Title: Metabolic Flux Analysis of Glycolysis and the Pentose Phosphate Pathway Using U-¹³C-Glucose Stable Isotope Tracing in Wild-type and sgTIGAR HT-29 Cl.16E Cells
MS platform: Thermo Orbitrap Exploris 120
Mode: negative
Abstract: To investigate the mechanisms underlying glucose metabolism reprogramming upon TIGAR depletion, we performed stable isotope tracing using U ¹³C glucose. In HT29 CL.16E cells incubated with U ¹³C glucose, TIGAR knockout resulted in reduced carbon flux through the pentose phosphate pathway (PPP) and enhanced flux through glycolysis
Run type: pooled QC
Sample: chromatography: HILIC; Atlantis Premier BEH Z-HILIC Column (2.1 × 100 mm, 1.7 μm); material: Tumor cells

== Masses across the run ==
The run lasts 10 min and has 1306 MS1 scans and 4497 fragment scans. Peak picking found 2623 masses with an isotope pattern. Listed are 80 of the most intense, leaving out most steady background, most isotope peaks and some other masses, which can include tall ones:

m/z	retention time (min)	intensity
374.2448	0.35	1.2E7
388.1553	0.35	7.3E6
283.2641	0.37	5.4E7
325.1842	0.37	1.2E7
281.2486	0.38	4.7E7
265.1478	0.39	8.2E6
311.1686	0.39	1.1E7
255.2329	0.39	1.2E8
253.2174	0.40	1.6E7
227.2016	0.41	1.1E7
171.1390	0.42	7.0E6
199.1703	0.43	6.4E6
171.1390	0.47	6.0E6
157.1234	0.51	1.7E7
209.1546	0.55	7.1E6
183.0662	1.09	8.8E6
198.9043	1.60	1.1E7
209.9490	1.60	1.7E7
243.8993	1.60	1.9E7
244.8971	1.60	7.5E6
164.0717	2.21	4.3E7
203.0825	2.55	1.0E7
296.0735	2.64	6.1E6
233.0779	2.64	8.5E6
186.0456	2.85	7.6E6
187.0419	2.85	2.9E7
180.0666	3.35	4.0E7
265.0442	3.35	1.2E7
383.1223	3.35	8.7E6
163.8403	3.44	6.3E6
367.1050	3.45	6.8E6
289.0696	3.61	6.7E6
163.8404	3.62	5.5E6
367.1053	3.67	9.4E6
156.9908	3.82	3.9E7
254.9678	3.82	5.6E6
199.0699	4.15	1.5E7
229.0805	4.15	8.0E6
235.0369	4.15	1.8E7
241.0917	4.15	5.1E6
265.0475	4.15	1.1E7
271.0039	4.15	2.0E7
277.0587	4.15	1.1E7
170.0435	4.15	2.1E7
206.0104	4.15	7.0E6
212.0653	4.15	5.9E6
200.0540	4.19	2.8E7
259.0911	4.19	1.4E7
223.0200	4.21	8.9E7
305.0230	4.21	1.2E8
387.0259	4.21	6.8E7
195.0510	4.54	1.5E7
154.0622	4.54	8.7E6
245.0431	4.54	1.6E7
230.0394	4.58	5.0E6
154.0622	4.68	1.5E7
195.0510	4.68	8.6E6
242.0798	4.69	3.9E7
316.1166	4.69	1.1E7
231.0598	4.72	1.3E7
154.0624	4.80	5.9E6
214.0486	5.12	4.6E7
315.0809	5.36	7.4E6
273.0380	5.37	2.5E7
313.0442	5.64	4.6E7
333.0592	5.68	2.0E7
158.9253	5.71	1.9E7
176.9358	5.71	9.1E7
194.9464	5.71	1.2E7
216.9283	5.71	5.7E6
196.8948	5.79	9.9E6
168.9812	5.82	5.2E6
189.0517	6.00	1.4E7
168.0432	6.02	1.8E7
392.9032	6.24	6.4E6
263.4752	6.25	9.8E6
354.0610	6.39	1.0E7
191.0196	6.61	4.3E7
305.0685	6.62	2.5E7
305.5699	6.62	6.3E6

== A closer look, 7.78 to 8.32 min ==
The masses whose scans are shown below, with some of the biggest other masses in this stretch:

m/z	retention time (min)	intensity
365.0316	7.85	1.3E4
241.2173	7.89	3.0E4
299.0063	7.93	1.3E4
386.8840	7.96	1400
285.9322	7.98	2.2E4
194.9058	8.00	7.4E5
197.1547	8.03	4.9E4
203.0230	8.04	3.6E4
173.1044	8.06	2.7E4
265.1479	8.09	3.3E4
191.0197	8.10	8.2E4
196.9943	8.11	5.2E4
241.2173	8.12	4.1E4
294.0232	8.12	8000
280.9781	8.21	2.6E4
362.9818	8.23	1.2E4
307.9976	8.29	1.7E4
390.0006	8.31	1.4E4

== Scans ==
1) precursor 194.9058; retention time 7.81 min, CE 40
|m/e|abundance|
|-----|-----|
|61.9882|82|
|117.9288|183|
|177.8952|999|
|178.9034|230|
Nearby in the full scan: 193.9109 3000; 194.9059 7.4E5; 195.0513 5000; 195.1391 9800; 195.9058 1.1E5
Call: Reads as inorganic or metal-containing ion. Confidence 0.80.

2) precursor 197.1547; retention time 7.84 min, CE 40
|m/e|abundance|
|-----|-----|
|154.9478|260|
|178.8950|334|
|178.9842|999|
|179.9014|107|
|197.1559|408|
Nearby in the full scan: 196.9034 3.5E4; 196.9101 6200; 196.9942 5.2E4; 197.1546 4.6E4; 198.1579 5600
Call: Ion formula probably C12H21O2-. Much of the strong signal is not assigned to this ion. The spectrum may be mixed.

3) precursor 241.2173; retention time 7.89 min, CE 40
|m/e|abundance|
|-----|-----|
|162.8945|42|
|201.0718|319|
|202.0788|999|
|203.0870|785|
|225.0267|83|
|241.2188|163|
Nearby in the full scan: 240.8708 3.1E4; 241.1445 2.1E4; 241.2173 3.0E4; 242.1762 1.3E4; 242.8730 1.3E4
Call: Composition C15H29O2-; not identified further. Much of the strong signal is not assigned to this ion. The spectrum may be mixed.

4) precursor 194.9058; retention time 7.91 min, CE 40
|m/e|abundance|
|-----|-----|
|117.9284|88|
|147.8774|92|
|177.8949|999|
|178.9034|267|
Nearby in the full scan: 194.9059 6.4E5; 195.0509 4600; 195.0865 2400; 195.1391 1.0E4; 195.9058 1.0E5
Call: Reads as inorganic or metal-containing ion. Confidence 0.80.

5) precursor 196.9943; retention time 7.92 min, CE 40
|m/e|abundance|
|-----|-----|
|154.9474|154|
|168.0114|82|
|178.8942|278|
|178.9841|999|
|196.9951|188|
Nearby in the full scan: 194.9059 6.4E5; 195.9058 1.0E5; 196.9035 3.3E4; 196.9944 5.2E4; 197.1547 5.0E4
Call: Reads as inorganic or metal-containing ion. Confidence 0.80. The spectrum may be mixed.

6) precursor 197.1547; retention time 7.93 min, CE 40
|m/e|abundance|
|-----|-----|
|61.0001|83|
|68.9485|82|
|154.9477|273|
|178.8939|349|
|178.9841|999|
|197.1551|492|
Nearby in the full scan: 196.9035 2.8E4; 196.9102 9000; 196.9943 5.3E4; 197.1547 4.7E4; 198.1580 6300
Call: Ion formula probably C12H21O2-. Much of the strong signal is not assigned to this ion. The spectrum may be mixed.

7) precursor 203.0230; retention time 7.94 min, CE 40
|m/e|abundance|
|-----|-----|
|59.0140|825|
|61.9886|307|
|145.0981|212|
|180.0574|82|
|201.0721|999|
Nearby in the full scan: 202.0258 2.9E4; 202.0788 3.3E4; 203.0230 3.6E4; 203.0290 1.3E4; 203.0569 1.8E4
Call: Fragments with one fitting formula: 59.0140 C2H3O2-. The spectrum may be mixed.

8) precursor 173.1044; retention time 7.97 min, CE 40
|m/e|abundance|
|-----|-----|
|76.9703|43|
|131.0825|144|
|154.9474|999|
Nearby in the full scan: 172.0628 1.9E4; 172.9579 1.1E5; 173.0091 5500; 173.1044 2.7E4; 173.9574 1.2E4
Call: Likely Arginine, NC(N)=NCCCC(N)C(=O)O (C6H14N4O2, [M-H]-). Much of the strong signal is not assigned to this ion. The spectrum may be mixed.

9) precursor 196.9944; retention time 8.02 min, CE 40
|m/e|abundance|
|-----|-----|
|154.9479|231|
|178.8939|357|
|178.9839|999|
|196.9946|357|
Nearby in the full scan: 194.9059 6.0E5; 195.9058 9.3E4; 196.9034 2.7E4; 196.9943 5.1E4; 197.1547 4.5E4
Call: Reads as inorganic or metal-containing ion. Confidence 0.80. The spectrum may be mixed.

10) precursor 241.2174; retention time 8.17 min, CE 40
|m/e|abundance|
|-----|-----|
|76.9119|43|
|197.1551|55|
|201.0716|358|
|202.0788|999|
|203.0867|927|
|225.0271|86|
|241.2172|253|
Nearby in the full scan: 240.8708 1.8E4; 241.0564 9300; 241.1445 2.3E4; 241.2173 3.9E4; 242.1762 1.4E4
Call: Composition C15H29O2-; not identified further. Much of the strong signal is not assigned to this ion. The spectrum may be mixed.

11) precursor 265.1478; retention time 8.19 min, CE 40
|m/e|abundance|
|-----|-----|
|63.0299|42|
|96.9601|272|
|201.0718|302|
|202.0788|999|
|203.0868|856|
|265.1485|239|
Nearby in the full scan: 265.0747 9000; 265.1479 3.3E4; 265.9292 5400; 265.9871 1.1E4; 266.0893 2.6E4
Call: Composition C12H25O4S-; not identified further. Much of the strong signal is not assigned to this ion.

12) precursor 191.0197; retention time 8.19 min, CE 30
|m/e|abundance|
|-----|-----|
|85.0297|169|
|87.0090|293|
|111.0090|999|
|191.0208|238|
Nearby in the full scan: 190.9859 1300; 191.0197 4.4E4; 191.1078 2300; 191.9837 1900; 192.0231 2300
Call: [M-H]- of C6H8O7; a weak lead is Citric acid, O=C(O)CC(O)(CC(=O)O)C(=O)O or something close to it. Confidence 0.63.
Structure candidates for C6H8O7 [M-H]-, most likely first: Citric acid, O=C(O)CC(O)(CC(=O)O)C(=O)O (41%); Glucaro-1,4-lactone, O=C1OC(C(O)C(=O)O)C(O)C1O (12%); 4,5-dehydro-glucuronic acid, O=C(O)C1=C(O)C(O)C(O)C(O)O1 (6%); something else (41%)
Peak formulas, by exact mass: 191.0208 = precursor; 111.0090 = C5H3O3- loss of CH4O4; 87.0090 = C3H3O3-; 85.0297 = C4H5O2-

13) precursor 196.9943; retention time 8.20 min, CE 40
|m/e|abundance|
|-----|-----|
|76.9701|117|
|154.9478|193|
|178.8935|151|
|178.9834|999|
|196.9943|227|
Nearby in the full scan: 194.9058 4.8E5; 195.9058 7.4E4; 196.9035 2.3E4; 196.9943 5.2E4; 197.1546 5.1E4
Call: Reads as inorganic or metal-containing ion. Confidence 0.80. The spectrum may be mixed.

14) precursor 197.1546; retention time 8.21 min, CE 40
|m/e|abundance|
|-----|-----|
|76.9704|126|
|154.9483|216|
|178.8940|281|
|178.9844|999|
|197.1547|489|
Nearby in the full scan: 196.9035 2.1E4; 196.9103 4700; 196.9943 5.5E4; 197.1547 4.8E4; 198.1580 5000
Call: Ion formula probably C12H21O2-. Much of the strong signal is not assigned to this ion. The spectrum may be mixed.

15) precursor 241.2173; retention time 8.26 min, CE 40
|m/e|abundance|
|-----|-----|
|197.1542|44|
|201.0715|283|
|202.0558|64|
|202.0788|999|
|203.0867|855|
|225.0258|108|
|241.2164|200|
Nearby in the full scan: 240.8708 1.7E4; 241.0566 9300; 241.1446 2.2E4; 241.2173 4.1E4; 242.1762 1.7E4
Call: Composition C15H29O2-; not identified further. Much of the strong signal is not assigned to this ion. The spectrum may be mixed.

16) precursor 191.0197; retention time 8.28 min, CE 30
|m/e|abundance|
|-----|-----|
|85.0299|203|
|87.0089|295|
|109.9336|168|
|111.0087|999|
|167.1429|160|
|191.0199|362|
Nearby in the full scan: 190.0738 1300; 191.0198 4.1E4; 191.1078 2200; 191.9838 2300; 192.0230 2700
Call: [M-H]- of C6H8O7; probably Citric acid, O=C(O)CC(O)(CC(=O)O)C(=O)O or a near isomer. Confidence 0.80.
Structure candidates for C6H8O7 [M-H]-, most likely first: Citric acid, O=C(O)CC(O)(CC(=O)O)C(=O)O (48%); 2-(dioxiran-3-ylmethyl)-2-hydroxybutanedioic acid, O=C(O)CC(O)(CC1OO1)C(=O)O (6%); 2-(1-hydroperoxyethenyl)-2-hydroxybutanedioic acid, C=C(OO)C(O)(CC(=O)O)C(=O)O (4%); something else (42%)
Peak formulas, by exact mass: 191.0199 = precursor; 111.0087 = C5H3O3- loss of CH4O4; 87.0089 = C3H3O3-; 85.0299 = C4H5O2-

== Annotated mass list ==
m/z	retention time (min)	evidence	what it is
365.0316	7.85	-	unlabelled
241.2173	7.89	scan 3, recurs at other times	probably C15H29O2- (the spectrum may be mixed) (perhaps background, or a peak's tail)
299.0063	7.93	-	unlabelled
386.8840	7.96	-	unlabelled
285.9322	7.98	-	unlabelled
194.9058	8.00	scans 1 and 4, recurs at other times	probably an inorganic or metal-containing ion (perhaps background, or a peak's tail)
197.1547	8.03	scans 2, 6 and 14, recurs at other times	tentatively C12H21O2- (the spectrum may be mixed) (perhaps background, or a peak's tail)
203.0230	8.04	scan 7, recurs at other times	unlabelled (perhaps background, or a peak's tail)
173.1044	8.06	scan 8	likely Arginine, C6H14N4O2 [M-H]- (the spectrum may be mixed)
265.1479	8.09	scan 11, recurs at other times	probably C12H25O4S- (the spectrum may be mixed) (perhaps background, or a peak's tail)
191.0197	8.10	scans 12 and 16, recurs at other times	likely Citric acid or an isomer, C6H8O7 [M-H]- (perhaps background, or a peak's tail)
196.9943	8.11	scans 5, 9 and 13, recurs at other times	probably an inorganic or metal-containing ion (perhaps background, or a peak's tail)
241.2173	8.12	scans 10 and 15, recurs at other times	probably C15H29O2- (the spectrum may be mixed) (perhaps background, or a peak's tail)
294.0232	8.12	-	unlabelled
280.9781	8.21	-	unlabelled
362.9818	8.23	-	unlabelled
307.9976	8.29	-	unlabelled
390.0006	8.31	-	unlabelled